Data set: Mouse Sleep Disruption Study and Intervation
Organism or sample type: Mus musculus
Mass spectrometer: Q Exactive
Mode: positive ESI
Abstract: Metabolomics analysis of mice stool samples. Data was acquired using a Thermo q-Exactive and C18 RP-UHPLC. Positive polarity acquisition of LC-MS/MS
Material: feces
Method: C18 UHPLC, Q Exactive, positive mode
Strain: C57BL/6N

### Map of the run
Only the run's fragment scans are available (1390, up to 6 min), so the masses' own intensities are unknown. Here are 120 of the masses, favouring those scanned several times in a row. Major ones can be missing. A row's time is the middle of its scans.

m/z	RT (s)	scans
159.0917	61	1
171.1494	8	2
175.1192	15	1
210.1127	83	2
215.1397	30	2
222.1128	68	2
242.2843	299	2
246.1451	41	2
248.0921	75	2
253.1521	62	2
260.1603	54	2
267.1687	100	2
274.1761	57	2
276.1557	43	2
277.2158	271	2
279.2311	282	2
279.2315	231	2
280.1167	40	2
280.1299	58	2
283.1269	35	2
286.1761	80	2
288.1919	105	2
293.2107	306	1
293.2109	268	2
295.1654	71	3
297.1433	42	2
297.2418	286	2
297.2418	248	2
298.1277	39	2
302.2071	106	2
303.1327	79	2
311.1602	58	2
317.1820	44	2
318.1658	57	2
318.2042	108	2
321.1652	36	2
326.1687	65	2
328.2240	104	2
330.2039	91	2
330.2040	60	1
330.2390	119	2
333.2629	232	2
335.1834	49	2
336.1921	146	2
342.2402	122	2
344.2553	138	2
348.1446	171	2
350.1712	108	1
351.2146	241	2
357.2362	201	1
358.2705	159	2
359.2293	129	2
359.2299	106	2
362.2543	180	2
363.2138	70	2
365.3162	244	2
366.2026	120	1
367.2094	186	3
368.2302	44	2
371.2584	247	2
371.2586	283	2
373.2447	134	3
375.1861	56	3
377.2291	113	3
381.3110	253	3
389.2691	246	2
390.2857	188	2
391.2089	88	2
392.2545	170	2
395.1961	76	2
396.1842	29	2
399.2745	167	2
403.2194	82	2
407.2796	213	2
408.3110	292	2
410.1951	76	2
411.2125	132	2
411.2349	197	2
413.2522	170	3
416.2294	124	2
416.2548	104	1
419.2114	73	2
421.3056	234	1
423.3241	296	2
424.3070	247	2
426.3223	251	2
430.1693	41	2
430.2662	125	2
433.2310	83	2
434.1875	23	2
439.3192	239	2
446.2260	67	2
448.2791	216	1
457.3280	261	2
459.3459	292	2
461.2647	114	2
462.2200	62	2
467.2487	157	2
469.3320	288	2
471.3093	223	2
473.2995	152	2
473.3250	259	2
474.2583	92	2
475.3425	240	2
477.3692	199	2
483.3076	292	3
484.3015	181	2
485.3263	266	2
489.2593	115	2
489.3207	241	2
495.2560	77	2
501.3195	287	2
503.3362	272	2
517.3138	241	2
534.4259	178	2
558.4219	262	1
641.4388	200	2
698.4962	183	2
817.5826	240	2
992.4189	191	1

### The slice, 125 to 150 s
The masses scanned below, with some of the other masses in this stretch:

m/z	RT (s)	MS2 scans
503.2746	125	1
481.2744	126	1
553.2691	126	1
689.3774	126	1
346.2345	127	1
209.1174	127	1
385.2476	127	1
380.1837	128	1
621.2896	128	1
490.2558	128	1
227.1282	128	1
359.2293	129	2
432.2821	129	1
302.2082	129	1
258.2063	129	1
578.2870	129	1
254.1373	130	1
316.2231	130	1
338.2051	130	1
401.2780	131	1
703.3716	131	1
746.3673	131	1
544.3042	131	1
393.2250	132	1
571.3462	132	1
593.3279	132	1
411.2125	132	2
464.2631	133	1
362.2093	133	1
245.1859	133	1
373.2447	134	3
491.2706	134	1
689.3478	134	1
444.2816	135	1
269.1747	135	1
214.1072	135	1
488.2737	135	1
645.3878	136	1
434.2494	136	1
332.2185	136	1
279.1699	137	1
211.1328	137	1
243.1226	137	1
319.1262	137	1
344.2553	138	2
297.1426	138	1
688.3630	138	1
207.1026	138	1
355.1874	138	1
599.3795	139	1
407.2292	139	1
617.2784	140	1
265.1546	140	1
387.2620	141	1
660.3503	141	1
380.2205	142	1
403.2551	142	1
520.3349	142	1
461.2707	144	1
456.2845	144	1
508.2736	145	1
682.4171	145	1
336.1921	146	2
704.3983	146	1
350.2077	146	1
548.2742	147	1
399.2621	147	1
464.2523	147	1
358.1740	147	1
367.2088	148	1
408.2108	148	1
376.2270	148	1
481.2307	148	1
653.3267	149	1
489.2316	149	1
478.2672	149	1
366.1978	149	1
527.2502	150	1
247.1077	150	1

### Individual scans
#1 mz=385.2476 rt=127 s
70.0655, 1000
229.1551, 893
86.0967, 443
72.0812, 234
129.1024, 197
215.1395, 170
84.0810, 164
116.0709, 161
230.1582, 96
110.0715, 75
Low-mass fragments fit 116.0709 C5H10NO2+, 86.0967 C5H12N+, 84.0810 C5H10N+, 72.0812 C4H10N+, 70.0655 C4H8N+. Tentative formulas, best first: C23H33N2O3+ 0.41. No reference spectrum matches.

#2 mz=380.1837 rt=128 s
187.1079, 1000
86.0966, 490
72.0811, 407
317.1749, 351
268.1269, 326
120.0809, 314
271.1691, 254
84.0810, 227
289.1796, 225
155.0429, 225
[M+H]+ of C18H25N3O6; probably Asp-Val-Phe, CC(C)C(NC(=O)C(N)CC(=O)O)C(=O)NC(Cc1ccccc1)C(=O)O or a near isomer. Class: Polypeptides.
Peak assignments:
- m/z 72.0811 C4H10N+
- m/z 84.0810 C5H10N+
- m/z 86.0966 C5H12N+
- m/z 187.1079 C8H15N2O3+
- m/z 271.1691 C16H21N3O+•
- m/z 289.1796 C16H23N3O2+•
- m/z 317.1749 C17H23N3O3+•

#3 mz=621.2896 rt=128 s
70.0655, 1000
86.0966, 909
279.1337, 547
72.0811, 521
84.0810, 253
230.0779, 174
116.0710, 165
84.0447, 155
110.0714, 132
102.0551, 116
Low-mass fragments fit 116.0710 C5H10NO2+, 102.0551 C4H8NO2+, 86.0966 C5H12N+, 84.0810 C5H10N+, 84.0447 C4H6NO+, 72.0811 C4H10N+, 70.0655 C4H8N+. No formula scored well. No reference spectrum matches.

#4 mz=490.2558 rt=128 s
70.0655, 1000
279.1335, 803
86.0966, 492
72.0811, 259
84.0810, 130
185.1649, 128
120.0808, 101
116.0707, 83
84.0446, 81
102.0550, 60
Low-mass fragments fit 116.0707 C5H10NO2+, 102.0550 C4H8NO2+, 86.0966 C5H12N+, 84.0810 C5H10N+, 84.0446 C4H6NO+, 72.0811 C4H10N+, 70.0655 C4H8N+. No formula scored well. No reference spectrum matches.

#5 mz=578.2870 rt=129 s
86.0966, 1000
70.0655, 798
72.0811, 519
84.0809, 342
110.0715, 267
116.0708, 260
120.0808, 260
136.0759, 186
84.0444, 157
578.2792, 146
Low-mass fragments fit 116.0708 C5H10NO2+, 86.0966 C5H12N+, 84.0809 C5H10N+, 84.0444 C4H6NO+, 72.0811 C4H10N+, 70.0655 C4H8N+. No formula scored well. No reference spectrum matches.

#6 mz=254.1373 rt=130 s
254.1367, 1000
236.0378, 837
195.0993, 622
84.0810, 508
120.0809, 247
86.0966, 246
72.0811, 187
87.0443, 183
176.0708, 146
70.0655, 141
Best ion formula, uncertain: C11H21NNaO4+. Another ion of the same compound would help confirm this.
Peak assignments:
- m/z 70.0655 C4H8N+
- m/z 72.0811 C4H10N+
- m/z 84.0810 C5H10N+
- m/z 86.0966 C5H12N+
- m/z 87.0443 C4H7O2+
- m/z 195.0993 C9H16NaO3+ (loss of C2H5NO)
- m/z 254.1367 C11H21NNaO4+ (precursor)

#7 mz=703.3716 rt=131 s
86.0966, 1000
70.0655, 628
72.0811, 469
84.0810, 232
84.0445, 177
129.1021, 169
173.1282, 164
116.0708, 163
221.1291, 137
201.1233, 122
Low-mass fragments fit 116.0708 C5H10NO2+, 86.0966 C5H12N+, 84.0810 C5H10N+, 84.0445 C4H6NO+, 72.0811 C4H10N+, 70.0655 C4H8N+. No formula scored well. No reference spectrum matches.

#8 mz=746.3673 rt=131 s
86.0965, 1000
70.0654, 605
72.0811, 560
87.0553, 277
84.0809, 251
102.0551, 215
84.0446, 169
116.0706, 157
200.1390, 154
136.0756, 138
Low-mass fragments fit 116.0706 C5H10NO2+, 102.0551 C4H8NO2+, 87.0553 C3H7N2O+, 86.0965 C5H12N+, 84.0809 C5H10N+, 84.0446 C4H6NO+, 72.0811 C4H10N+, 70.0654 C4H8N+. No formula scored well. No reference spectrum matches.

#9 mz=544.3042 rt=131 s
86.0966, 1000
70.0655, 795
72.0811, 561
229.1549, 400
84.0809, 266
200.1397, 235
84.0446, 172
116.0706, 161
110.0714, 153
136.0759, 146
Low-mass fragments fit 116.0706 C5H10NO2+, 86.0966 C5H12N+, 84.0809 C5H10N+, 84.0446 C4H6NO+, 72.0811 C4H10N+, 70.0655 C4H8N+. No formula scored well. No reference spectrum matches.

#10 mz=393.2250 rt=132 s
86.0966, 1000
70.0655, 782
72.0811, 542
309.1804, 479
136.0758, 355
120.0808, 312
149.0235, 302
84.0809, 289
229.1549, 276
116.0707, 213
Ion C17H33N2O8+, likely [M+H]+ of C17H32N2O8; structure open.
Peak assignments:
- m/z 70.0655 C4H8N+
- m/z 72.0811 C4H10N+
- m/z 84.0809 C5H10N+
- m/z 86.0966 C5H12N+
- m/z 116.0707 C5H10NO2+
- m/z 136.0758 C8H10NO+
- m/z 149.0235 C8H5O3+
- m/z 229.1549 C11H21N2O3+
- m/z 309.1804 C16H25N2O4+

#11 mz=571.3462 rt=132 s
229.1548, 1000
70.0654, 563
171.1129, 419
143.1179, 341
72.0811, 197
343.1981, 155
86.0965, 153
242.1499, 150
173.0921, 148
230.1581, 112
Ion C26H47N6O8+, likely [M+H]+ of C26H46N6O8; structure open.
Peak assignments:
- m/z 70.0654 C4H8N+
- m/z 72.0811 C4H10N+
- m/z 86.0965 C5H12N+
- m/z 143.1179 C7H15N2O+
- m/z 171.1129 C8H15N2O2+
- m/z 173.0921 C7H13N2O3+
- m/z 229.1548 C11H21N2O3+
- m/z 242.1499 C11H20N3O3+
- m/z 343.1981 C15H27N4O5+

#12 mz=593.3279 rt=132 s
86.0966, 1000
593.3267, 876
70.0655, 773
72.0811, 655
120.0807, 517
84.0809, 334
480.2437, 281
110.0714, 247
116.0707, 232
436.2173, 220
Appears at about the same time as scan 11, and the two masses fit one molecule, C26H46N6O8, as [M+H]+ there and [M+Na]+ here. So this ion is probably C26H46N6NaO8+.
Peak assignments:
- m/z 70.0655 C4H8N+
- m/z 72.0811 C4H10N+
- m/z 84.0809 C5H10N+
- m/z 86.0966 C5H12N+
- m/z 110.0714 C5H8N3+
- m/z 116.0707 C5H10NO2+
- m/z 593.3267 C26H46N6NaO8+ (precursor)

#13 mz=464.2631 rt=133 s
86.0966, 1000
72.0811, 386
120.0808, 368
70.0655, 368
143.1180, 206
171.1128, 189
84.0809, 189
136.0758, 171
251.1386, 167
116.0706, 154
Low-mass fragments fit 116.0706 C5H10NO2+, 86.0966 C5H12N+, 84.0809 C5H10N+, 72.0811 C4H10N+, 70.0655 C4H8N+. No formula scored well. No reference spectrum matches.

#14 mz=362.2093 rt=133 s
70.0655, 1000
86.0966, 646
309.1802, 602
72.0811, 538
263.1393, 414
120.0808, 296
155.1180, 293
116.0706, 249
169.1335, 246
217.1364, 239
Ion C16H32N3O4S+, likely [M+H]+ of C16H31N3O4S; structure open. A better scan would help confirm this.
Chance of each structure for C16H31N3O4S [M+H]+:
- Met-Ile-Val, CCC(C)C(NC(=O)C(N)CCSC)C(=O)NC(C(=O)O)C(C)C: 0.08
- Met-Leu-Val, CSCCC(N)C(=O)NC(CC(C)C)C(=O)NC(C(=O)O)C(C)C: 0.07
- other: 0.85
Peak assignments:
- m/z 70.0655 C4H8N+
- m/z 72.0811 C4H10N+
- m/z 86.0966 C5H12N+
- m/z 116.0706 C5H10NO2+
- m/z 155.1180 C8H15N2O+
- m/z 169.1335 C9H17N2O+
- m/z 217.1364 C10H21N2OS+

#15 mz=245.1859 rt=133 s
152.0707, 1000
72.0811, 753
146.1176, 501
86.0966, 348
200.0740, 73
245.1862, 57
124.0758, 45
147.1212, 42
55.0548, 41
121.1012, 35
Ion C12H25N2O3+, likely [M+H]+ of C12H24N2O3; structure open. Class: Carboxylic acids and derivatives.
Chance of each structure for C12H24N2O3 [M+H]+:
- COC(=O)C(CC(C)C)NC(=O)C(N)C(C)C: 0.11
- other: 0.89
Peak assignments:
- m/z 55.0548 C4H7+
- m/z 72.0811 C4H10N+
- m/z 86.0966 C5H12N+
- m/z 124.0758 C7H10NO+
- m/z 146.1176 C7H16NO2+ (loss of C5H9NO)
- m/z 245.1862 C12H25N2O3+ (precursor)

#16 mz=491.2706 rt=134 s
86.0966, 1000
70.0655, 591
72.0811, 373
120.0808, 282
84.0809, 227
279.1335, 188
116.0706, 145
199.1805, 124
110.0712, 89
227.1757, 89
Low-mass fragments fit 116.0706 C5H10NO2+, 86.0966 C5H12N+, 84.0809 C5H10N+, 72.0811 C4H10N+, 70.0655 C4H8N+. No formula scored well. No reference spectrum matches.

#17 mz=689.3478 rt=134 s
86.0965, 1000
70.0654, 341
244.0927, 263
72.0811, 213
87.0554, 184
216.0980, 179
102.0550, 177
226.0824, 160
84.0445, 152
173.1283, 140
Low-mass fragments fit 102.0550 C4H8NO2+, 87.0554 C3H7N2O+, 86.0965 C5H12N+, 84.0445 C4H6NO+, 72.0811 C4H10N+, 70.0654 C4H8N+. No formula scored well. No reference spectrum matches.

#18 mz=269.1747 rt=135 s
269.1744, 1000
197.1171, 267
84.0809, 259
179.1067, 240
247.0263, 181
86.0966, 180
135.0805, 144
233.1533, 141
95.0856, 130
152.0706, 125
Mass differences fit 2 H2O to 233.1533. Low-mass fragments fit 95.0856 C7H11+, 86.0966 C5H12N+, 84.0809 C5H10N+. No formula scored well. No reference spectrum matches.

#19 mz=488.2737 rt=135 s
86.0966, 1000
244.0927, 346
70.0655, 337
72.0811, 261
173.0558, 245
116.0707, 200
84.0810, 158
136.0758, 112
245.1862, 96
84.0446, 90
Best ion formula, uncertain: C21H38N5O8+.
Peak assignments:
- m/z 70.0655 C4H8N+
- m/z 72.0811 C4H10N+
- m/z 84.0446 C4H6NO+
- m/z 84.0810 C5H10N+
- m/z 86.0966 C5H12N+
- m/z 116.0707 C5H10NO2+
- m/z 136.0758 C8H10NO+
- m/z 173.0558 C6H9N2O4+
- m/z 244.0927 C9H14N3O5+
- m/z 245.1862 C12H25N2O3+

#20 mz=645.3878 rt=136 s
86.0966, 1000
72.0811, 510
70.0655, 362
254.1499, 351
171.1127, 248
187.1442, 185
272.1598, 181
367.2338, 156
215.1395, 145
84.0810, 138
Low-mass fragments fit 86.0966 C5H12N+, 84.0810 C5H10N+, 72.0811 C4H10N+, 70.0655 C4H8N+. No formula scored well. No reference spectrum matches.

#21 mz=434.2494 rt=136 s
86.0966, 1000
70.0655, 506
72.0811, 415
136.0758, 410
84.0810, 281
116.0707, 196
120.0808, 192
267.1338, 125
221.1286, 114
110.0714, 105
Best ion formula, uncertain: C19H36N3O8+. Another ion of the same compound would help confirm this.
Peak assignments:
- m/z 70.0655 C4H8N+
- m/z 72.0811 C4H10N+
- m/z 84.0810 C5H10N+
- m/z 86.0966 C5H12N+
- m/z 110.0714 C5H8N3+
- m/z 116.0707 C5H10NO2+
- m/z 136.0758 C8H10NO+
- m/z 221.1286 C12H17N2O2+

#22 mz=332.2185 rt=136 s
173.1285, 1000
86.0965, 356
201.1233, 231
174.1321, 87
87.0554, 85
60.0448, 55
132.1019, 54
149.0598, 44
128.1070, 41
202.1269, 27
Ion C15H30N3O5+, likely [M+H]+ of C15H29N3O5; structure open.
Chance of each structure for C15H29N3O5 [M+H]+:
- Ser-Ile-Ile, CCC(C)C(NC(=O)C(NC(=O)C(N)CO)C(C)CC)C(=O)O: 0.16
- Ser-Ile-Leu, CCC(C)C(NC(=O)C(N)CO)C(=O)NC(CC(C)C)C(=O)O: 0.10
- Ser-Leu-Leu, CC(C)CC(NC(=O)C(CC(C)C)NC(=O)C(N)CO)C(=O)O: 0.04
- Ser-Leu-Ile, CCC(C)C(NC(=O)C(CC(C)C)NC(=O)C(N)CO)C(=O)O: 0.04
- other: 0.66
Peak assignments:
- m/z 60.0448 C2H6NO+
- m/z 86.0965 C5H12N+
- m/z 87.0554 C3H7N2O+
- m/z 128.1070 C7H14NO+
- m/z 132.1019 C6H14NO2+
- m/z 149.0598 C9H9O2+
- m/z 173.1285 C8H17N2O2+
- m/z 201.1233 C9H17N2O3+

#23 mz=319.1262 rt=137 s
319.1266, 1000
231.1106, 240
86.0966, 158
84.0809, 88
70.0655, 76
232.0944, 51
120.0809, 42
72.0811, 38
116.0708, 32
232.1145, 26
Best ion formula, uncertain: C14H20N2NaO5+.
Peak assignments:
- m/z 70.0655 C4H8N+
- m/z 72.0811 C4H10N+
- m/z 84.0809 C5H10N+
- m/z 86.0966 C5H12N+
- m/z 116.0708 C5H10NO2+
- m/z 231.1106 C11H16N2NaO2+ (loss of C3H4O3)
- m/z 232.0944 C11H15NNaO3+ (loss of C3H5NO2)
- m/z 319.1266 C14H20N2NaO5+ (precursor)

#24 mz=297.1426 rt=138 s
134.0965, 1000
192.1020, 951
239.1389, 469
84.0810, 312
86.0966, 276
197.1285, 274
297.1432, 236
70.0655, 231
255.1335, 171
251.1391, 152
Ion C14H21N2O5+, likely [M+H]+ of C14H20N2O5; structure open.
Peak assignments:
- m/z 70.0655 C4H8N+
- m/z 84.0810 C5H10N+
- m/z 86.0966 C5H12N+
- m/z 134.0965 C9H12N+
- m/z 192.1020 C11H14NO2+
- m/z 197.1285 C10H17N2O2+
- m/z 239.1389 C12H19N2O3+ (loss of C2H2O2)
- m/z 251.1391 C13H19N2O3+ (loss of CH2O2)
- m/z 255.1335 C12H19N2O4+ (loss of C2H2O)
- m/z 297.1432 C14H21N2O5+ (precursor)

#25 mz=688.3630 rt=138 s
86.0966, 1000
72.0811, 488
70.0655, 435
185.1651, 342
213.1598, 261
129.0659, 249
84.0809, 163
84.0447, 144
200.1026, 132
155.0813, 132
Low-mass fragments fit 86.0966 C5H12N+, 84.0809 C5H10N+, 84.0447 C4H6NO+, 72.0811 C4H10N+, 70.0655 C4H8N+. No formula scored well. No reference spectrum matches.

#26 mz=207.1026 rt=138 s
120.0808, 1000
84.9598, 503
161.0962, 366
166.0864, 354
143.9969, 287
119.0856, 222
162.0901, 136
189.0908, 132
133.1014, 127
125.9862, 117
Mass differences fit CH2O2 to 161.0962, C2H2O3 to 133.1014. Low-mass fragments fit 133.1014 C10H13+, 119.0856 C9H11+. No formula scored well. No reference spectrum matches.

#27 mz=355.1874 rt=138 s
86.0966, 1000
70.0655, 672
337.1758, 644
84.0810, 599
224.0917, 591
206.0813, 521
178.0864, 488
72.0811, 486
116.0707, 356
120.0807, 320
Ion C17H27N2O6+, likely [M+H]+ of C17H26N2O6; structure open. A better scan would help confirm this.
Peak assignments:
- m/z 70.0655 C4H8N+
- m/z 72.0811 C4H10N+
- m/z 84.0810 C5H10N+
- m/z 86.0966 C5H12N+
- m/z 116.0707 C5H10NO2+
- m/z 178.0864 C10H12NO2+
- m/z 206.0813 C11H12NO3+
- m/z 224.0917 C11H14NO4+
- m/z 337.1758 C17H25N2O5+ (loss of H2O)

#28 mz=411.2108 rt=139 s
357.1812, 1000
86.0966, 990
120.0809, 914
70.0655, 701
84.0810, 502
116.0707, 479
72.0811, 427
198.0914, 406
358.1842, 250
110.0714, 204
Ion C20H31N2O7+, likely [M+H]+ of C20H30N2O7; structure open. A better scan would help confirm this.
Peak assignments:
- m/z 70.0655 C4H8N+
- m/z 72.0811 C4H10N+
- m/z 84.0810 C5H10N+
- m/z 86.0966 C5H12N+
- m/z 116.0707 C5H10NO2+
- m/z 198.0914 C13H12NO+
- m/z 357.1812 C20H25N2O4+ (loss of 3 H2O)

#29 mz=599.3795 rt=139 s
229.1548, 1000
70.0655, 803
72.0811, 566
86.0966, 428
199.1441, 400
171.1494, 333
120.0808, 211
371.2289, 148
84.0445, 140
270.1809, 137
Ion C28H51N6O8+, likely [M+H]+ of C28H50N6O8; structure open.
Peak assignments:
- m/z 70.0655 C4H8N+
- m/z 72.0811 C4H10N+
- m/z 84.0445 C4H6NO+
- m/z 86.0966 C5H12N+
- m/z 171.1494 C9H19N2O+
- m/z 199.1441 C10H19N2O2+
- m/z 229.1548 C11H21N2O3+
- m/z 270.1809 C13H24N3O3+
- m/z 371.2289 C17H31N4O5+

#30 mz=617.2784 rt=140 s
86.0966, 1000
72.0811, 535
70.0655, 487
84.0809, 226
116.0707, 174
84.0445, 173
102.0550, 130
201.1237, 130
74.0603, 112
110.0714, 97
Low-mass fragments fit 116.0707 C5H10NO2+, 102.0550 C4H8NO2+, 86.0966 C5H12N+, 84.0809 C5H10N+, 84.0445 C4H6NO+, 74.0603 C3H8NO+, 72.0811 C4H10N+, 70.0655 C4H8N+. No formula scored well. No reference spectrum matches.

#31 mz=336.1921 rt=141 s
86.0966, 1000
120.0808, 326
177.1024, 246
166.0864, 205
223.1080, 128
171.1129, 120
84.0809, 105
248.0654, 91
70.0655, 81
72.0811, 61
[M+H]+ of C17H25N3O4; a weak lead is Ile-Gly-Phe, CCC(C)C(N)C(=O)NCC(=O)NC(Cc1ccccc1)C(=O)O or something close to it. Class: Polypeptides.
Peak assignments:
- m/z 70.0655 C4H8N+
- m/z 72.0811 C4H10N+
- m/z 84.0809 C5H10N+
- m/z 86.0966 C5H12N+
- m/z 166.0864 C9H12NO2+
- m/z 171.1129 C8H15N2O2+
- m/z 177.1024 C10H13N2O+
- m/z 223.1080 C11H15N2O3+

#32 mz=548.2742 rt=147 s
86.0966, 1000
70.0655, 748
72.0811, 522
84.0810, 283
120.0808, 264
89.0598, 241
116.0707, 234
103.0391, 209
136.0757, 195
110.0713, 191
Low-mass fragments fit 116.0707 C5H10NO2+, 103.0391 C4H7O3+, 89.0598 C4H9O2+, 86.0966 C5H12N+, 84.0810 C5H10N+, 72.0811 C4H10N+, 70.0655 C4H8N+. No formula scored well. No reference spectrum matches.

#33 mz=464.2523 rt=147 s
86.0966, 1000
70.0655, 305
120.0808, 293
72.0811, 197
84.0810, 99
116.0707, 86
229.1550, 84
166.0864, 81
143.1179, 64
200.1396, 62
Best ion formula, uncertain: C25H35N3NaO4+. Another ion of the same compound would help confirm this.
Peak assignments:
- m/z 70.0655 C4H8N+
- m/z 72.0811 C4H10N+
- m/z 84.0810 C5H10N+
- m/z 86.0966 C5H12N+
- m/z 116.0707 C5H10NO2+
- m/z 143.1179 C7H15N2O+
- m/z 166.0864 C9H12NO2+
- m/z 200.1396 C9H18N3O2+

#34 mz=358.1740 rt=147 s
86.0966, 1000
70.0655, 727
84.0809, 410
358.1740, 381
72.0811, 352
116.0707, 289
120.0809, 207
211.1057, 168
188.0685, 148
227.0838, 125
Elutes with scan 31, and together they fit one molecule, C17H25N3O4, as [M+H]+ there and [M+Na]+ here. That would make the ion C17H25N3NaO4+.
Peak assignments:
- m/z 70.0655 C4H8N+
- m/z 72.0811 C4H10N+
- m/z 84.0809 C5H10N+
- m/z 86.0966 C5H12N+
- m/z 116.0707 C5H10NO2+
- m/z 188.0685 C9H11NNaO2+
- m/z 211.1057 C8H16N2NaO3+
- m/z 358.1740 C17H25N3NaO4+ (precursor)

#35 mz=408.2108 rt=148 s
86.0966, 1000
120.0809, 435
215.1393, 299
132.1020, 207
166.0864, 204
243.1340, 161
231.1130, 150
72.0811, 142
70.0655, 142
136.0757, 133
[M+H]+ of C20H29N3O6; a weak lead is Ile-Glu-Phe, CCC(C)C(N)C(=O)NC(CCC(=O)O)C(=O)NC(Cc1ccccc1)C(=O)O or something close to it.
Chance of each structure for C20H29N3O6 [M+H]+:
- Ile-Glu-Phe, CCC(C)C(N)C(=O)NC(CCC(=O)O)C(=O)NC(Cc1ccccc1)C(=O)O: 0.34
- Leu-Glu-Phe, CC(C)CC(N)C(=O)NC(CCC(=O)O)C(=O)NC(Cc1ccccc1)C(=O)O: 0.09
- Glu-Ile-Phe, CCC(C)C(NC(=O)C(N)CCC(=O)O)C(=O)NC(Cc1ccccc1)C(=O)O: 0.04
- other: 0.53
Peak assignments:
- m/z 70.0655 C4H8N+
- m/z 72.0811 C4H10N+
- m/z 86.0966 C5H12N+
- m/z 132.1020 C6H14NO2+
- m/z 136.0757 C8H10NO+
- m/z 166.0864 C9H12NO2+
- m/z 215.1393 C10H19N2O3+
- m/z 231.1130 C13H15N2O2+
- m/z 243.1340 C11H19N2O4+

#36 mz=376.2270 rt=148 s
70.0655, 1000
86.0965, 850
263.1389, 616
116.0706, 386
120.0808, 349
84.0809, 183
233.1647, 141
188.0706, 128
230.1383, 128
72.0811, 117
Low-mass fragments fit 116.0706 C5H10NO2+, 86.0965 C5H12N+, 84.0809 C5H10N+, 72.0811 C4H10N+, 70.0655 C4H8N+. Tentative formulas, best first: C17H34N3O4S+ 0.09. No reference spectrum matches.

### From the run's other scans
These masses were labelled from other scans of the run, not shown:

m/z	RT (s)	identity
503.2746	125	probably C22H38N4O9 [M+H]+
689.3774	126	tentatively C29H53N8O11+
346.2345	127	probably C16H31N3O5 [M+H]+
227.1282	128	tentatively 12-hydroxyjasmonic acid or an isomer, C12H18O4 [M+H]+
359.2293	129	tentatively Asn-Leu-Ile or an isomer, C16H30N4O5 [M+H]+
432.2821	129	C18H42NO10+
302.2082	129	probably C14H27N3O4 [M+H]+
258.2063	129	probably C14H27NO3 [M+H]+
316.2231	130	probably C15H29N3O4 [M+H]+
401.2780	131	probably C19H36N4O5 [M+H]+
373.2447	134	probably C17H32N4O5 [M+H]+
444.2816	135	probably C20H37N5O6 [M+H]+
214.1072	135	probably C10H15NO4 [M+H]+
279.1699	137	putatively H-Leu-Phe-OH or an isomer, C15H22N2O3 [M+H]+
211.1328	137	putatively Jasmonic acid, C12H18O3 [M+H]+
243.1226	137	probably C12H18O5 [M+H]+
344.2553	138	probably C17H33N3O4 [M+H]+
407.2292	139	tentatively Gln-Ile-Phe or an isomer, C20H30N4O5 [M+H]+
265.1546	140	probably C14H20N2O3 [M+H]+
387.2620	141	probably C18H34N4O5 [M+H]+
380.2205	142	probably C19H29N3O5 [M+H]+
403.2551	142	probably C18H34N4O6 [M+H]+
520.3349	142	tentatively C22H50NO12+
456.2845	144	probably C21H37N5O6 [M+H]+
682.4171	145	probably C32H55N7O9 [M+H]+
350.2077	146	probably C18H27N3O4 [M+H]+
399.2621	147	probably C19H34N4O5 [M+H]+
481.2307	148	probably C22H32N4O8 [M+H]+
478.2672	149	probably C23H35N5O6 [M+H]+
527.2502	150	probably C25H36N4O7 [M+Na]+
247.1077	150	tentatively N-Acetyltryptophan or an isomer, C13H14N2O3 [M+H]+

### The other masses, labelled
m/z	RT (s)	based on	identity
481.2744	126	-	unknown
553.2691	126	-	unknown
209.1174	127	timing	probably [M+H-H2O]+ of the molecule that gives 227.1282 (tentatively 12-hydroxyjasmonic acid or an isomer)
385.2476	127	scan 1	unknown
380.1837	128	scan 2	likely Asp-Val-Phe or an isomer, C18H25N3O6 [M+H]+
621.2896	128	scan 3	unknown
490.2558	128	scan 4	unknown
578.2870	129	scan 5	unknown
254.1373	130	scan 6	tentatively C11H21NNaO4+
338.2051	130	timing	probably [M+Na]+ of the molecule that gives 316.2231 (C15H29N3O4)
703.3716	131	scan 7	unknown
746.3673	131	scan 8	unknown
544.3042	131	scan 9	unknown
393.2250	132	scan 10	probably C17H32N2O8 [M+H]+
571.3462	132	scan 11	probably C26H46N6O8 [M+H]+
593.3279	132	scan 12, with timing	probably [M+Na]+ of the molecule that gives 571.3462 (C26H46N6O8)
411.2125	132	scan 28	probably C20H30N2O7 [M+H]+
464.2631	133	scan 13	unknown
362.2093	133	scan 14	probably C16H31N3O4S [M+H]+
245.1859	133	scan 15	probably C12H24N2O3 [M+H]+
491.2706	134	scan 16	unknown
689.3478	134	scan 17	unknown
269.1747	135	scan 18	unknown
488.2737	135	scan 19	tentatively C21H38N5O8+
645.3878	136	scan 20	unknown
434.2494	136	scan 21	tentatively C19H36N3O8+
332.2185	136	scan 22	probably C15H29N3O5 [M+H]+
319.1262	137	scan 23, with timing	probably [M+Na]+ of the molecule that gives 297.1426 (C14H20N2O5)
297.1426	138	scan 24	probably C14H20N2O5 [M+H]+
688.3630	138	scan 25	unknown
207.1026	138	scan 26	unknown
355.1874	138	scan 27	probably C17H26N2O6 [M+H]+
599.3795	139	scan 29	probably C28H50N6O8 [M+H]+
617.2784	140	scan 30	unknown
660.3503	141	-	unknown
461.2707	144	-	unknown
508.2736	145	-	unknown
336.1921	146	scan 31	tentatively Ile-Gly-Phe or an isomer, C17H25N3O4 [M+H]+
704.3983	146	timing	probably [M+Na]+ of the molecule that gives 682.4171 (C32H55N7O9)
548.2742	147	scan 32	unknown
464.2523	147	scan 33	tentatively C25H35N3NaO4+
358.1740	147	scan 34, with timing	probably [M+Na]+ of the molecule that gives 336.1921 (tentatively Ile-Gly-Phe or an isomer)
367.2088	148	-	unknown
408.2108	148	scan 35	tentatively Ile-Glu-Phe or an isomer, C20H29N3O6 [M+H]+
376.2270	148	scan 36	unknown
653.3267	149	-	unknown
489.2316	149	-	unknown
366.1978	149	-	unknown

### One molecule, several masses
- At 128 s, 2 masses probably come from one molecule, tentatively 12-hydroxyjasmonic acid or an isomer (C12H18O4): 227.1282 [M+H]+ and 209.1174 [M+H-H2O]+.
- At 130 s, 2 masses probably come from one molecule, C15H29N3O4: 316.2231 [M+H]+ and 338.2051 [M+Na]+.
- At 132 s, 2 masses probably come from one molecule, C26H46N6O8: 571.3462 [M+H]+ and 593.3279 [M+Na]+.
- At 138 s, 2 masses probably come from one molecule, C14H20N2O5: 297.1426 [M+H]+ and 319.1262 [M+Na]+.
- At 145 s, 2 masses probably come from one molecule, C32H55N7O9: 682.4171 [M+H]+ and 704.3983 [M+Na]+.
- At 146 s, 2 masses probably come from one molecule, tentatively Ile-Gly-Phe or an isomer (C17H25N3O4): 336.1921 [M+H]+ and 358.1740 [M+Na]+.